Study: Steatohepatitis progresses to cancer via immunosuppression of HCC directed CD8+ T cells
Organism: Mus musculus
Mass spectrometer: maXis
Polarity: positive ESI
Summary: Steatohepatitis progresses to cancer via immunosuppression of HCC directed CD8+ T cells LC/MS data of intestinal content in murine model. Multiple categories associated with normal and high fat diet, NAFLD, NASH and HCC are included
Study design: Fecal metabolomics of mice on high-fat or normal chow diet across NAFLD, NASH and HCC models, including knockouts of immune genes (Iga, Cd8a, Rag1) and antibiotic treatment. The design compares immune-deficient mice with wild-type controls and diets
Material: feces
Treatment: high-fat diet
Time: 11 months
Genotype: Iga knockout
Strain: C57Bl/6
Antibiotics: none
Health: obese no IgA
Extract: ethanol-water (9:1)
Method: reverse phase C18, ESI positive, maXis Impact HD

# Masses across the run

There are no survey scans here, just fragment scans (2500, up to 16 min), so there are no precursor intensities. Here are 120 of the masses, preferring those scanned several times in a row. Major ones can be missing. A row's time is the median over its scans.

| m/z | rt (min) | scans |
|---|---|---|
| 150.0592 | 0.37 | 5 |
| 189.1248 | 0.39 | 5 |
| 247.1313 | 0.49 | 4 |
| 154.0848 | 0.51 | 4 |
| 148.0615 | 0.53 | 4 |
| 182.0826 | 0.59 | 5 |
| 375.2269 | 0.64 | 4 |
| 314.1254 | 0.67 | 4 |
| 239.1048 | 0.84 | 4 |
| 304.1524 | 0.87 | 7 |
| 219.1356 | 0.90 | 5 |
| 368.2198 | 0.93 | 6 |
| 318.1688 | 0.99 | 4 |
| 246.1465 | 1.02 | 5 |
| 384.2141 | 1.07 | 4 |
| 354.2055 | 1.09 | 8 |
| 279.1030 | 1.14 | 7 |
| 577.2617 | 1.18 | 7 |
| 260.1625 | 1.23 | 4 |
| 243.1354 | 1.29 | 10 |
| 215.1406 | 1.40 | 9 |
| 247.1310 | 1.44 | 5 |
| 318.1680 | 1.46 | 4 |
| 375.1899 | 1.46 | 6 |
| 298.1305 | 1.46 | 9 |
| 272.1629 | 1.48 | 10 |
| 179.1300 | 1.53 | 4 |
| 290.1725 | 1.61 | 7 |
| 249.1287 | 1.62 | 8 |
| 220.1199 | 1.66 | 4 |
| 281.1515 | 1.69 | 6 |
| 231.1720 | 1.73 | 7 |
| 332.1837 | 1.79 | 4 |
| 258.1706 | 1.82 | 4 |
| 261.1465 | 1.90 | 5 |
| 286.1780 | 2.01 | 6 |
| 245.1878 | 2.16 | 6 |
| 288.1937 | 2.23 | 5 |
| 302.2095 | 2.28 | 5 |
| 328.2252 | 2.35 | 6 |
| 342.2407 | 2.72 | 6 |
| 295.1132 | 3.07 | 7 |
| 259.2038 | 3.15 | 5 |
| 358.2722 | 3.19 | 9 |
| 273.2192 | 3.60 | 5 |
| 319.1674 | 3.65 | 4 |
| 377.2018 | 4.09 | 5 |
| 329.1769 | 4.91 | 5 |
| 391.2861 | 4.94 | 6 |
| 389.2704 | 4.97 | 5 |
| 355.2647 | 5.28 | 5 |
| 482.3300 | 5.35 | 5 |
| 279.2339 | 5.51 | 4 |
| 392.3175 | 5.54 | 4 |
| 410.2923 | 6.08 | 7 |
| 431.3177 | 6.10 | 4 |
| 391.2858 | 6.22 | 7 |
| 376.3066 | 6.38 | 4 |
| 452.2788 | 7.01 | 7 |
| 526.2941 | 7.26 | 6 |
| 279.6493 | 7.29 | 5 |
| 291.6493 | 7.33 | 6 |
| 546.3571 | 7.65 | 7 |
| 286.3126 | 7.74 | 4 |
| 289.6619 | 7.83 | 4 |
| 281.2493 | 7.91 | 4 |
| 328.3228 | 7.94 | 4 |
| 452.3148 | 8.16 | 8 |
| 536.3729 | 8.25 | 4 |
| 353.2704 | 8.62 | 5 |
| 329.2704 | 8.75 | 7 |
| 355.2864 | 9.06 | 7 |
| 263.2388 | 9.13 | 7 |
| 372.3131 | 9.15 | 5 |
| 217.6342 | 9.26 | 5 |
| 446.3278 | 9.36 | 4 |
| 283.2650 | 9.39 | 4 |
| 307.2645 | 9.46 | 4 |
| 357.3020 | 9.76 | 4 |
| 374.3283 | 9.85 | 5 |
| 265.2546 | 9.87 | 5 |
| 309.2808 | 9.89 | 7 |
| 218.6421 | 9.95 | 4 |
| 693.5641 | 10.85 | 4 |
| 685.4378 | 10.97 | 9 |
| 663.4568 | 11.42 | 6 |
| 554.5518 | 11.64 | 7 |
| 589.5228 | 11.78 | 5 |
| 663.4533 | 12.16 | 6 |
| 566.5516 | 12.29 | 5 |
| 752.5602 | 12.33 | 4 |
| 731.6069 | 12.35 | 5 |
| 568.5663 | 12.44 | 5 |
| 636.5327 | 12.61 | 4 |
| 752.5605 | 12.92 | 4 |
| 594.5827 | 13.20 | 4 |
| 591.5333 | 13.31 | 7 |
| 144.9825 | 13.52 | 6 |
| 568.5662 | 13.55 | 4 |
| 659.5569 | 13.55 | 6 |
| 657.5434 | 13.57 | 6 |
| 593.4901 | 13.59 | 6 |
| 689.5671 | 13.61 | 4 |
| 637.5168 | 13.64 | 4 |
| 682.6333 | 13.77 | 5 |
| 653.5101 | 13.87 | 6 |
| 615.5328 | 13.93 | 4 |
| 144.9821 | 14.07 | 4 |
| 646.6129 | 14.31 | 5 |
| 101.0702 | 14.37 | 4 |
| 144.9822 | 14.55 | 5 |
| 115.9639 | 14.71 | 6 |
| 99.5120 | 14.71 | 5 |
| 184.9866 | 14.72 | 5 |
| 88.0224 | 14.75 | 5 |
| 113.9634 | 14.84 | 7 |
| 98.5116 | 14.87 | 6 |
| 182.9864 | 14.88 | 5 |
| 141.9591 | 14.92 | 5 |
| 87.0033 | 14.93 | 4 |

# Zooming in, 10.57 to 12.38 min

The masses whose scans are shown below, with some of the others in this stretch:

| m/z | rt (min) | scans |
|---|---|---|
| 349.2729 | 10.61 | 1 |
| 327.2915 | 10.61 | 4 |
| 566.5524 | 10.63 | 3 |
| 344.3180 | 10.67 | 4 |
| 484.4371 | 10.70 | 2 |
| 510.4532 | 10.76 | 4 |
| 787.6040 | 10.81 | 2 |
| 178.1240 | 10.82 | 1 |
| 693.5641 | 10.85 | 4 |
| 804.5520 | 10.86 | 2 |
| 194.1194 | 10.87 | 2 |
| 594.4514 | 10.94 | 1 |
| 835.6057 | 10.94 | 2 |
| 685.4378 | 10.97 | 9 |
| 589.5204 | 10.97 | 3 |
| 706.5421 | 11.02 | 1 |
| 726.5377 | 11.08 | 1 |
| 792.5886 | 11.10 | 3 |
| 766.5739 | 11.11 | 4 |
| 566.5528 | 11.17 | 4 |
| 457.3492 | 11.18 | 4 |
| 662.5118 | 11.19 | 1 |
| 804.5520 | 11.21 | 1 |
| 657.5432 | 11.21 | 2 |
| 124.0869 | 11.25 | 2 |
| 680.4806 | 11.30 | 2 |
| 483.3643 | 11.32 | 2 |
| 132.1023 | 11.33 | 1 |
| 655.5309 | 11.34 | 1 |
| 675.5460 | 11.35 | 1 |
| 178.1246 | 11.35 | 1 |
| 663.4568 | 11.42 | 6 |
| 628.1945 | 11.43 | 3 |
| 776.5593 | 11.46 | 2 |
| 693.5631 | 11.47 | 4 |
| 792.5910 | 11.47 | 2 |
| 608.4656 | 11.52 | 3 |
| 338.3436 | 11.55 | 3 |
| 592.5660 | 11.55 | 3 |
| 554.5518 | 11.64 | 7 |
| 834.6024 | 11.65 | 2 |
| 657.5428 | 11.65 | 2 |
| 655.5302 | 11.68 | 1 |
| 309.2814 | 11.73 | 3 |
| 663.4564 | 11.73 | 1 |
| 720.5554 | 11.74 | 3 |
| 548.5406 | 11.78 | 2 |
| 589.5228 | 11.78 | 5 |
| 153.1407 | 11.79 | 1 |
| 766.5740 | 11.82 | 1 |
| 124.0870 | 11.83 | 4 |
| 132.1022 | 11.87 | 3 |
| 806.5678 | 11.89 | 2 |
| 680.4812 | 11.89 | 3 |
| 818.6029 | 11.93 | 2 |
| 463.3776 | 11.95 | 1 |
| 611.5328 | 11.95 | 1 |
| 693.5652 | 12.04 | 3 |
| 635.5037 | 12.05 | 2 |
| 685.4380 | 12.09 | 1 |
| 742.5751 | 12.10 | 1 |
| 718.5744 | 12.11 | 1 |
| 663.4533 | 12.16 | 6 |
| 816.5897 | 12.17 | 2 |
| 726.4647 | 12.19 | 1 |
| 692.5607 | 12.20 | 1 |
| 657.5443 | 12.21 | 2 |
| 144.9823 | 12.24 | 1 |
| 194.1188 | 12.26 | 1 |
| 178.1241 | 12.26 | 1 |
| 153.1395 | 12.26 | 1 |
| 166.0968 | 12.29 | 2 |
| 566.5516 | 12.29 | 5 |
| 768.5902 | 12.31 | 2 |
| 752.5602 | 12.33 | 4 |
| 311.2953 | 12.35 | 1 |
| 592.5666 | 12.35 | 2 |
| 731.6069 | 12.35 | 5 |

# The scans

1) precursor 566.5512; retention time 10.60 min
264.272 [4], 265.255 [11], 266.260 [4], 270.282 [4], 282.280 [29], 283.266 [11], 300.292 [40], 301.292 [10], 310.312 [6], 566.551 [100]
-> The ion is C36H72NO3+.
Peak formulas, by exact mass: 265.255 = C18H33O+; 282.280 = C18H36NO+; 300.292 = C18H38NO2+; 310.312 = C20H40NO+; 566.551 = C36H72NO3+ (precursor)

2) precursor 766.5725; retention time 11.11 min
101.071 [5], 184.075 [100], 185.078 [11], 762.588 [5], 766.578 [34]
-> The ion is C44H81NO7P+.

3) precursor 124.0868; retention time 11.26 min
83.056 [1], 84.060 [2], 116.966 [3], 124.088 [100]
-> Tentative composition C6H10N3+. This scan alone may not settle the call.

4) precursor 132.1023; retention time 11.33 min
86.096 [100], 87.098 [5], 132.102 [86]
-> [M+H]+ of C6H13NO2; probably Leucine, CC(C)CC(N)C(=O)O or a near isomer. Likely class: Carboxylic acids and derivatives.
Peak formulas, by exact mass: 86.096 = C5H12N+ (CH2O2 lost); 132.102 = C6H14NO2+ (precursor)

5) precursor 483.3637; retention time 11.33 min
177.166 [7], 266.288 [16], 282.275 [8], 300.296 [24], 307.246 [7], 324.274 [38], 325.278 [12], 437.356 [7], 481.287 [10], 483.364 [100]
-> Precursor loses CH2O2 to 437.356.

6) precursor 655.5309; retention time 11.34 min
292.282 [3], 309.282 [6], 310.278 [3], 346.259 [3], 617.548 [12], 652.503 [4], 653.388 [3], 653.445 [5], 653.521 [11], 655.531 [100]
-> Tentative composition C42H71O5+. This scan alone may not settle the call.

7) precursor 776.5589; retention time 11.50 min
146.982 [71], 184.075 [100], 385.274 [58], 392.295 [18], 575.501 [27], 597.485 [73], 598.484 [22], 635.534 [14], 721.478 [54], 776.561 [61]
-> Tentative composition C45H79NO7P+.
Peak formulas, by exact mass: 575.501 = C37H67O4+; 776.561 = C45H79NO7P+ (precursor)

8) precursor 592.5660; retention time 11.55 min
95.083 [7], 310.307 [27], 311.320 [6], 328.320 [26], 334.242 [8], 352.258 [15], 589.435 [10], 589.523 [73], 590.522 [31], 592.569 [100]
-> Tentative composition C38H74NO3+. Much of the strong signal is not assigned to this ion.

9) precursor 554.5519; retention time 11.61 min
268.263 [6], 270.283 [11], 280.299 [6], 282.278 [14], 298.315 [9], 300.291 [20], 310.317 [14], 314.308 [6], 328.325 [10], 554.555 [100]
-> Unknown.

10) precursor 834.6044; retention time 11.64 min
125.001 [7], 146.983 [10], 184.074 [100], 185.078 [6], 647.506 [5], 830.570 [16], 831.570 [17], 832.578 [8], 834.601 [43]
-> Probably PC 40:6, C48H84NO8P, as [M+H]+.
Peak formulas, by exact mass: 146.983 = C4H4O4P+; 647.506 = C36H72O7P+; 834.601 = C48H85NO8P+ (precursor)

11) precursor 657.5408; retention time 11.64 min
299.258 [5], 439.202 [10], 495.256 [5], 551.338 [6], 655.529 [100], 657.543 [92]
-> Tentative composition C40H74NaO5+. This scan alone may not settle the call.

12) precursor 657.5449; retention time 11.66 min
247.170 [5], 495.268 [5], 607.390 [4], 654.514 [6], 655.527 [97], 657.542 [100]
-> Tentative composition C40H74NaO5+. This scan alone may not settle the call.

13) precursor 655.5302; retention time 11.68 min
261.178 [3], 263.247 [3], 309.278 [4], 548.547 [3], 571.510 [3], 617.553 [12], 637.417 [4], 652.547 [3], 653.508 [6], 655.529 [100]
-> Tentative composition C42H71O5+. This scan alone may not settle the call.

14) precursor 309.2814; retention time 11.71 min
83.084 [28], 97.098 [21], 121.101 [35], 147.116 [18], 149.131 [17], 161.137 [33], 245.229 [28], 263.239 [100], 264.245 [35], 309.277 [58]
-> Probably FA 18:2 ethyl ester, C20H36O2, as [M+H]+.
Peak formulas, by exact mass: 83.084 = C6H11+; 121.101 = C9H13+; 147.116 = C11H15+; 263.239 = C18H31O+ (C2H6O lost); 309.277 = C20H37O2+ (precursor)

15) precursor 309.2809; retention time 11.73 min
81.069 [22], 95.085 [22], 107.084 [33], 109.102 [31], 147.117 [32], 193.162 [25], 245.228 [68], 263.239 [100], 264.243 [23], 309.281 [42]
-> The ion is C20H37O2+.

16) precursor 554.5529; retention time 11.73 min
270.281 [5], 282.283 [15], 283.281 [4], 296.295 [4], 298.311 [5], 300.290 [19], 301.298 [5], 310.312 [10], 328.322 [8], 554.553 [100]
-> Tentative composition C35H72NO3+.
Peak formulas, by exact mass: 270.281 = C17H36NO+; 296.295 = C19H38NO+; 298.311 = C19H40NO+; 300.290 = C18H38NO2+; 310.312 = C20H40NO+; 328.322 = C20H42NO2+; 554.553 = C35H72NO3+ (precursor)

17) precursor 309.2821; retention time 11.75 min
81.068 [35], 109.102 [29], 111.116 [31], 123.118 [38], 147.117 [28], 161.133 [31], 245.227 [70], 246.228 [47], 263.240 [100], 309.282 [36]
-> Tentative composition C20H37O2+.
Peak formulas, by exact mass: 81.068 = C6H9+; 109.102 = C8H13+; 111.116 = C8H15+; 123.118 = C9H15+; 147.117 = C11H15+; 161.133 = C12H17+; 245.227 = C18H29+

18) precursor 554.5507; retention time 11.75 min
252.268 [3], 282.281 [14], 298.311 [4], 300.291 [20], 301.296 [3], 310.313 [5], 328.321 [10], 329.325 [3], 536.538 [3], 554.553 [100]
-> Best formula C35H71NO3 as [M+H]+; not identified further.
Peak formulas, by exact mass: 252.268 = C17H34N+; 282.281 = C18H36NO+; 298.311 = C19H40NO+; 300.291 = C18H38NO2+; 310.313 = C20H40NO+; 328.321 = C20H42NO2+; 536.538 = C35H70NO2+ (H2O lost); 554.553 = C35H72NO3+ (precursor)

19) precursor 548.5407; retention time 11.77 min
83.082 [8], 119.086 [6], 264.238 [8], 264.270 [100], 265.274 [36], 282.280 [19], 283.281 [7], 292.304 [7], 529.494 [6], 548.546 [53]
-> The fragments point to ceramide: Cer 18:1;O2/18:0, C36H71NO3, [M+H-H2O]+.
Peak formulas, by exact mass: 119.086 = C9H11+; 264.270 = C18H34N+; 282.280 = C18H36NO+; 548.546 = C36H70NO2+ (precursor)

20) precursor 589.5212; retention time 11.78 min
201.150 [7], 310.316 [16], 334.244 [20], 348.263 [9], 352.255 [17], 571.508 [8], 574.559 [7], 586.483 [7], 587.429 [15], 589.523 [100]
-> Precursor loses H2O to 571.508.

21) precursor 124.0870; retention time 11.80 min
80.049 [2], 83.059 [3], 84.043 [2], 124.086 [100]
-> The ion is C6H10N3+. This scan alone may not settle the call.

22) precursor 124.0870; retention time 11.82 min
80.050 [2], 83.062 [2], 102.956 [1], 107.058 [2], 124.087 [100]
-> The ion is C6H10N3+.

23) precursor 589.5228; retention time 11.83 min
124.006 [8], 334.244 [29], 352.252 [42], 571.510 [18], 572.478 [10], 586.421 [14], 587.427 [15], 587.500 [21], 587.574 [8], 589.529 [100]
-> Precursor loses H2O to 571.510.

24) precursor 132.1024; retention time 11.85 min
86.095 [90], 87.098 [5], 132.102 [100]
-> [M+H]+ of C6H13NO2; probably Leucine, CC(C)CC(N)C(=O)O or a near isomer. Likely class: Carboxylic acids and derivatives.
Peak formulas, by exact mass: 86.095 = C5H12N+ (CH2O2 lost); 132.102 = C6H14NO2+ (precursor)

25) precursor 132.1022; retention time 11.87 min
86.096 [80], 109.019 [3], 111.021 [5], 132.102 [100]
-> [M+H]+ of C6H13NO2; a weak lead is Leucine, CC(C)CC(N)C(=O)O or something close to it. Likely class: Carboxylic acids and derivatives.
Peak formulas, by exact mass: 86.096 = C5H12N+ (CH2O2 lost); 132.102 = C6H14NO2+ (precursor)

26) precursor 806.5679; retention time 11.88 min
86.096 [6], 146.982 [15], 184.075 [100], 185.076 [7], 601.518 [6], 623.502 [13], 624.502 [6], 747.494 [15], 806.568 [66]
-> Ion C46H81NO8P+, likely [M+H]+ of C46H80NO8P; structure open. Likely class: Glycerophospholipids.
Peak formulas, by exact mass: 86.096 = C5H12N+; 601.518 = C39H69O4+; 747.494 = C43H72O8P+ (C3H9N lost); 806.568 = C46H81NO8P+ (precursor)

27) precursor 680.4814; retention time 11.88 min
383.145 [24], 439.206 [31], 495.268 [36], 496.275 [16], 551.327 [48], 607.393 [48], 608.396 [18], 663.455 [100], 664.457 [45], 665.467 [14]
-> [M+NH4]+ of C42H63O4P, probably Tris(2,4-di-tert-butylphenyl)phosphate, CC(C)(C)c1ccc(OP(=O)(Oc2ccc(C(C)(C)C)cc2C(C)(C)C)Oc2ccc(C(C)(C)C)cc2C(C)(C)C)c(C(C)(C)C)c1.
Peak formulas, by exact mass: 439.206 = C26H32O4P+; 495.268 = C30H40O4P+; 551.327 = C34H48O4P+; 607.393 = C38H56O4P+ (C4H11N lost); 663.455 = C42H64O4P+ (NH3 lost)
Possible structures for C42H63O4P [M+NH4]+ (probability): Tris(2,4-di-tert-butylphenyl)phosphate, CC(C)(C)c1ccc(OP(=O)(Oc2ccc(C(C)(C)C)cc2C(C)(C)C)Oc2ccc(C(C)(C)C)cc2C(C)(C)C)c(C(C)(C)C)c1 (0.80); other (0.20)

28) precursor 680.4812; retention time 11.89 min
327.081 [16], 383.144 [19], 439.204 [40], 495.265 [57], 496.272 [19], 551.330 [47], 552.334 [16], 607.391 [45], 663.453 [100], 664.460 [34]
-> [M+NH4]+ of C42H63O4P, probably Tris(2,4-di-tert-butylphenyl)phosphate, CC(C)(C)c1ccc(OP(=O)(Oc2ccc(C(C)(C)C)cc2C(C)(C)C)Oc2ccc(C(C)(C)C)cc2C(C)(C)C)c(C(C)(C)C)c1. Likely class: Organic phosphoric acids and derivatives.
Peak formulas, by exact mass: 383.144 = C22H24O4P+; 439.204 = C26H32O4P+; 495.265 = C30H40O4P+; 551.330 = C34H48O4P+; 607.391 = C38H56O4P+ (C4H11N lost); 663.453 = C42H64O4P+ (NH3 lost)
Possible structures for C42H63O4P [M+NH4]+ (probability): Tris(2,4-di-tert-butylphenyl)phosphate, CC(C)(C)c1ccc(OP(=O)(Oc2ccc(C(C)(C)C)cc2C(C)(C)C)Oc2ccc(C(C)(C)C)cc2C(C)(C)C)c(C(C)(C)C)c1 (0.72); other (0.28)

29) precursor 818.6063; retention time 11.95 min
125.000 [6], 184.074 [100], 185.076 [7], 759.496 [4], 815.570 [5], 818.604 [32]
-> Ion C48H85NO7P+, likely [M+H]+ of C48H84NO7P; structure open. Likely class: Glycerophospholipids.
Peak formulas, by exact mass: 125.000 = C2H6O4P+; 818.604 = C48H85NO7P+ (precursor)

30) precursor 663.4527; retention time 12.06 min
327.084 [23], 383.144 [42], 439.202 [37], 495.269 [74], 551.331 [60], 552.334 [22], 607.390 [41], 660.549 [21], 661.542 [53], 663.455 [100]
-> [M+H]+ of C42H63O4P; a weak lead is Tris(2,4-di-tert-butylphenyl)phosphate, CC(C)(C)c1ccc(OP(=O)(Oc2ccc(C(C)(C)C)cc2C(C)(C)C)Oc2ccc(C(C)(C)C)cc2C(C)(C)C)c(C(C)(C)C)c1 or something close to it. Likely class: Organic phosphoric acids and derivatives.
Peak formulas, by exact mass: 383.144 = C22H24O4P+; 439.202 = C26H32O4P+; 495.269 = C30H40O4P+; 551.331 = C34H48O4P+; 607.390 = C38H56O4P+ (C4H8 lost); 663.455 = C42H64O4P+ (precursor)
Possible structures for C42H63O4P [M+H]+ (probability): Tris(2,4-di-tert-butylphenyl)phosphate, CC(C)(C)c1ccc(OP(=O)(Oc2ccc(C(C)(C)C)cc2C(C)(C)C)Oc2ccc(C(C)(C)C)cc2C(C)(C)C)c(C(C)(C)C)c1 (0.44); tris(3,5-ditert-butylphenyl) phosphate, CC(C)(C)c1cc(OP(=O)(Oc2cc(C(C)(C)C)cc(C(C)(C)C)c2)Oc2cc(C(C)(C)C)cc(C(C)(C)C)c2)cc(C(C)(C)C)c1 (0.10); tris(3,4-ditert-butylphenyl) phosphate, CC(C)(C)c1ccc(OP(=O)(Oc2ccc(C(C)(C)C)c(C(C)(C)C)c2)Oc2ccc(C(C)(C)C)c(C(C)(C)C)c2)cc1C(C)(C)C (0.07); tris(2,5-ditert-butylphenyl) phosphate, CC(C)(C)c1ccc(C(C)(C)C)c(OP(=O)(Oc2cc(C(C)(C)C)ccc2C(C)(C)C)Oc2cc(C(C)(C)C)ccc2C(C)(C)C)c1 (0.05); other (0.34)

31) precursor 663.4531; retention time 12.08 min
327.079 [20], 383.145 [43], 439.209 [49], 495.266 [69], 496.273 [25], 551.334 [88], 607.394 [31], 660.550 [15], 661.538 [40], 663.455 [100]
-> [M+H]+ of C42H63O4P, probably Tris(2,4-di-tert-butylphenyl)phosphate, CC(C)(C)c1ccc(OP(=O)(Oc2ccc(C(C)(C)C)cc2C(C)(C)C)Oc2ccc(C(C)(C)C)cc2C(C)(C)C)c(C(C)(C)C)c1.

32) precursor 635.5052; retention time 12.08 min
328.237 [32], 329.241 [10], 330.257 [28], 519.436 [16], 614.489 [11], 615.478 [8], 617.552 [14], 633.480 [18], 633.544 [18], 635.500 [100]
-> Tentative composition C40H68NaO4+. This scan alone may not settle the call.

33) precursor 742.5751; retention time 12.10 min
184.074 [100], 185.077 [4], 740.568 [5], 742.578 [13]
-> Ion C42H81NO7P+, likely [M+H]+ of C42H80NO7P; structure open. Likely class: Glycerophospholipids.

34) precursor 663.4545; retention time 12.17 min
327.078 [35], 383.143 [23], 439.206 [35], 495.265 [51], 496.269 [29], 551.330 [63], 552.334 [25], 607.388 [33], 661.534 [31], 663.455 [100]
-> Level 3: C42H63O4P | [M+H]+ | Tris(2,4-di-tert-butylphenyl)phosphate or isomer | CC(C)(C)c1ccc(OP(=O)(Oc2ccc(C(C)(C)C)cc2C(C)(C)C)Oc2ccc(C(C)(C)C)cc2C(C)(C)C)c(C(C)(C)C)c1.
Peak formulas, by exact mass: 383.143 = C22H24O4P+; 439.206 = C26H32O4P+; 495.265 = C30H40O4P+; 551.330 = C34H48O4P+; 607.388 = C38H56O4P+ (C4H8 lost); 663.455 = C42H64O4P+ (precursor)

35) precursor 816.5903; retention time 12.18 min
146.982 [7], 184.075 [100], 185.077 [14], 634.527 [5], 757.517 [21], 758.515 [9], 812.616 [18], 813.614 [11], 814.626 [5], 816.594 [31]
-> Tentative composition C46H84NNaO7P+. Likely class: Glycerophospholipids.
Peak formulas, by exact mass: 146.982 = C2H5NaO4P+; 757.517 = C43H75NaO7P+ (C3H9N lost); 758.515 = C42H74NNaO7P+ (C4H10 lost); 816.594 = C46H84NNaO7P+ (precursor)

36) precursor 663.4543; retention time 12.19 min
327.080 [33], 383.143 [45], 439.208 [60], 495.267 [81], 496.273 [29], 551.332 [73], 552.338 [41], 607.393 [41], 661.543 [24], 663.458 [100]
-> [M+H]+ of C42H63O4P, probably Tris(2,4-di-tert-butylphenyl)phosphate, CC(C)(C)c1ccc(OP(=O)(Oc2ccc(C(C)(C)C)cc2C(C)(C)C)Oc2ccc(C(C)(C)C)cc2C(C)(C)C)c(C(C)(C)C)c1. Likely class: Organic phosphoric acids and derivatives.
Peak formulas, by exact mass: 383.143 = C22H24O4P+; 495.267 = C30H40O4P+; 551.332 = C34H48O4P+; 607.393 = C38H56O4P+ (C4H8 lost); 663.458 = C42H64O4P+ (precursor)
Possible structures for C42H63O4P [M+H]+ (probability): Tris(2,4-di-tert-butylphenyl)phosphate, CC(C)(C)c1ccc(OP(=O)(Oc2ccc(C(C)(C)C)cc2C(C)(C)C)Oc2ccc(C(C)(C)C)cc2C(C)(C)C)c(C(C)(C)C)c1 (0.79); other (0.21)

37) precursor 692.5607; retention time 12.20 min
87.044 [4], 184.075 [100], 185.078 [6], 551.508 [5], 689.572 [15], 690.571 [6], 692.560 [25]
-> Level 3: PC O-30:0 | C38H78NO7P | [M+H]+.
Peak formulas, by exact mass: 87.044 = C4H7O2+; 551.508 = C35H67O4+; 692.560 = C38H79NO7P+ (precursor)

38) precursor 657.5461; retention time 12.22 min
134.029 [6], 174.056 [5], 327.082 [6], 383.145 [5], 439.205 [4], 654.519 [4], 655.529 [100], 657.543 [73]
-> Tentative composition C40H74NaO5+. This scan alone may not settle the call.

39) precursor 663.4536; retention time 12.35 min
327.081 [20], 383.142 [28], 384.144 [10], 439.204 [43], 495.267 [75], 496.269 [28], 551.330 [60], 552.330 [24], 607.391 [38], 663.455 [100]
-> Formula C42H63O4P, ion [M+H]+. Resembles Tris(2,4-di-tert-butylphenyl)phosphate (CC(C)(C)c1ccc(OP(=O)(Oc2ccc(C(C)(C)C)cc2C(C)(C)C)Oc2ccc(C(C)(C)C)cc2C(C)(C)C)c(C(C)(C)C)c1) but not peak for peak; possibly an isomer. Compound class: Organic acids and derivatives / Organic phosphoric acids and derivatives.
Peak formulas, by exact mass: 383.142 = C22H24O4P+; 439.204 = C26H32O4P+; 495.267 = C30H40O4P+; 551.330 = C34H48O4P+; 607.391 = C38H56O4P+ (C4H8 lost); 663.455 = C42H64O4P+ (precursor)

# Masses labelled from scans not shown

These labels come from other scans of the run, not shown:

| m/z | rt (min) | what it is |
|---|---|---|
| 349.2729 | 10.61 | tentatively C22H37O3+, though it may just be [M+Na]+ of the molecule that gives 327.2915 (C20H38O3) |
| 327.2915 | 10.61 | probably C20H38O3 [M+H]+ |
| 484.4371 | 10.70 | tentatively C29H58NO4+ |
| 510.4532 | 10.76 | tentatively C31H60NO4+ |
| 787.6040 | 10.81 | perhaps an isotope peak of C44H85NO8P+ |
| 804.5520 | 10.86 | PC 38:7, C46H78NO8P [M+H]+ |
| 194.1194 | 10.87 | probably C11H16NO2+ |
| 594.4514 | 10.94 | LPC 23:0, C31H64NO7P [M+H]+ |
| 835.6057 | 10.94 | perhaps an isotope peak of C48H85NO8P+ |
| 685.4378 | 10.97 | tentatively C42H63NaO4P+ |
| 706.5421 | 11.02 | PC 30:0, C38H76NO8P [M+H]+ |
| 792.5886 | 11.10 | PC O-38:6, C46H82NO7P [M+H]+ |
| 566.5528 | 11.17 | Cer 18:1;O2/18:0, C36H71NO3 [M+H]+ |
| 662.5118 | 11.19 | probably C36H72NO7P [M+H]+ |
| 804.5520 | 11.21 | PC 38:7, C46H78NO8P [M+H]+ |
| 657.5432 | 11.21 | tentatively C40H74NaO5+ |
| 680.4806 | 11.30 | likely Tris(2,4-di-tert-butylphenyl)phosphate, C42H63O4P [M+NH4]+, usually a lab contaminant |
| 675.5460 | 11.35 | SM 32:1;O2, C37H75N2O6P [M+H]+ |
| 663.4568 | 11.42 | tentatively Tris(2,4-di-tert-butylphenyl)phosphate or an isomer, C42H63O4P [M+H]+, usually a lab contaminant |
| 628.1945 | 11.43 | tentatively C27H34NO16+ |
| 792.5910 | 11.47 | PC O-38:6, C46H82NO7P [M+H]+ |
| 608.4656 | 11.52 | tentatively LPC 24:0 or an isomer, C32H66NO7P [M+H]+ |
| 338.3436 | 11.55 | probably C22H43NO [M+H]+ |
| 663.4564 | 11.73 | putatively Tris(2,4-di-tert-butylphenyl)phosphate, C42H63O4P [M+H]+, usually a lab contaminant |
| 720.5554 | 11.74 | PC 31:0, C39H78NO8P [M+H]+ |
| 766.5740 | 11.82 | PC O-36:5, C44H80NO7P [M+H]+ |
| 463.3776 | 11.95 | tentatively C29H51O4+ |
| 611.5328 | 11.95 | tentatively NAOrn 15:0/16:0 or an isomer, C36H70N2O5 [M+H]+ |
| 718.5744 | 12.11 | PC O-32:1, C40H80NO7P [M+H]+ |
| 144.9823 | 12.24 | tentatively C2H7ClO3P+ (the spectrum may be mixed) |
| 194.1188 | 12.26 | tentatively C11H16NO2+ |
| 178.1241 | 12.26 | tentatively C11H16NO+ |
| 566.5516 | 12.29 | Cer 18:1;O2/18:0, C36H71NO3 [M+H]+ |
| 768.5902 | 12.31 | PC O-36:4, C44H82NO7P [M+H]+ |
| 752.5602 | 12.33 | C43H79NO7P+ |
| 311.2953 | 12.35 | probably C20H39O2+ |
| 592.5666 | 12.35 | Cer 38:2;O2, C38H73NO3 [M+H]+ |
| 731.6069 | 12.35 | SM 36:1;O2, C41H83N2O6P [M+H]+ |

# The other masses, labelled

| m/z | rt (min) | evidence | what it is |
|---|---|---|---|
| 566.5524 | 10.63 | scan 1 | C36H72NO3+ |
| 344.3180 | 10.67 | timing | probably [M+NH4]+ of the molecule that gives 327.2915 (C20H38O3) |
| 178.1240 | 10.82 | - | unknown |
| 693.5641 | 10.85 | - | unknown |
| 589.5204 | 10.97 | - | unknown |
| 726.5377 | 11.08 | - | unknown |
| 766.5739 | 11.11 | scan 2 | C44H81NO7P+ |
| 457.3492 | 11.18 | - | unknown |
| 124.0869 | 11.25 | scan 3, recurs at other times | tentatively C6H10N3+ (perhaps background, or a peak's tail) |
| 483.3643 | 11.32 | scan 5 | unknown |
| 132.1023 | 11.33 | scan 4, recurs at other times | likely Leucine or an isomer, C6H13NO2 [M+H]+ (perhaps background, or a peak's tail) |
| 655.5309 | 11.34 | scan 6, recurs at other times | tentatively C42H71O5+ (perhaps background, or a peak's tail) |
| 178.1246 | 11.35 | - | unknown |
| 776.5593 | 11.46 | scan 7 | tentatively C45H79NO7P+ |
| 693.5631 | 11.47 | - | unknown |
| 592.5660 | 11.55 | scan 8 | tentatively C38H74NO3+ (the spectrum may be mixed) |
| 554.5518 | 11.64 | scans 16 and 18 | probably C35H71NO3 [M+H]+ |
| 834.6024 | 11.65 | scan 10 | likely PC 40:6, C48H84NO8P [M+H]+ |
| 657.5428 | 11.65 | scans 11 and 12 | tentatively C40H74NaO5+ |
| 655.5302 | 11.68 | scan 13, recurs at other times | tentatively C42H71O5+ (perhaps background, or a peak's tail) |
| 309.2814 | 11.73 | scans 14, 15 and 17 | likely FA 18:2 ethyl ester, C20H36O2 [M+H]+ |
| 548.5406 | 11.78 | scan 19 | Cer 18:1;O2/18:0, C36H71NO3 [M+H-H2O]+ |
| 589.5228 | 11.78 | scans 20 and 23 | unknown |
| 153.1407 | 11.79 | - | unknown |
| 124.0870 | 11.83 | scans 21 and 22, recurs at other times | probably C6H10N3+ (perhaps background, or a peak's tail) |
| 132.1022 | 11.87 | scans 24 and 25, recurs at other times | likely Leucine or an isomer, C6H13NO2 [M+H]+ (perhaps background, or a peak's tail) |
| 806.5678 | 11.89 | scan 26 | probably C46H80NO8P [M+H]+ |
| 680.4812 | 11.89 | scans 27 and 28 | likely Tris(2,4-di-tert-butylphenyl)phosphate, C42H63O4P [M+NH4]+, usually a lab contaminant |
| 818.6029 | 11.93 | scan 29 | probably C48H84NO7P [M+H]+ |
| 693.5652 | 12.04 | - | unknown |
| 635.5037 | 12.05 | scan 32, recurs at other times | tentatively C40H68NaO4+ (perhaps background, or a peak's tail) |
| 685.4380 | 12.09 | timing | probably [M+Na]+ of the molecule that gives 663.4533 (likely Tris(2,4-di-tert-butylphenyl)phosphate), usually a lab contaminant |
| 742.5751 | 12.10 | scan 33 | probably C42H80NO7P [M+H]+ |
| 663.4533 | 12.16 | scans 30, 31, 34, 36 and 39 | likely Tris(2,4-di-tert-butylphenyl)phosphate, C42H63O4P [M+H]+, usually a lab contaminant |
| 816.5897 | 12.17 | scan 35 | tentatively C46H84NNaO7P+ |
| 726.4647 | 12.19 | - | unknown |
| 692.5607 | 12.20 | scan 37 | PC O-30:0, C38H78NO7P [M+H]+ |
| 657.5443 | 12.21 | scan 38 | tentatively C40H74NaO5+ |
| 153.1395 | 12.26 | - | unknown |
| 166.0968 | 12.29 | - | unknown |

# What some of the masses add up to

- At 10.61 min, 2 masses probably come from one molecule, C20H38O3: 327.2915 [M+H]+ and 344.3180 [M+NH4]+.
- At 12.16 min, 2 masses probably come from one molecule, likely Tris(2,4-di-tert-butylphenyl)phosphate (C42H63O4P), usually a lab contaminant: 663.4533 [M+H]+ and 685.4380 [M+Na]+.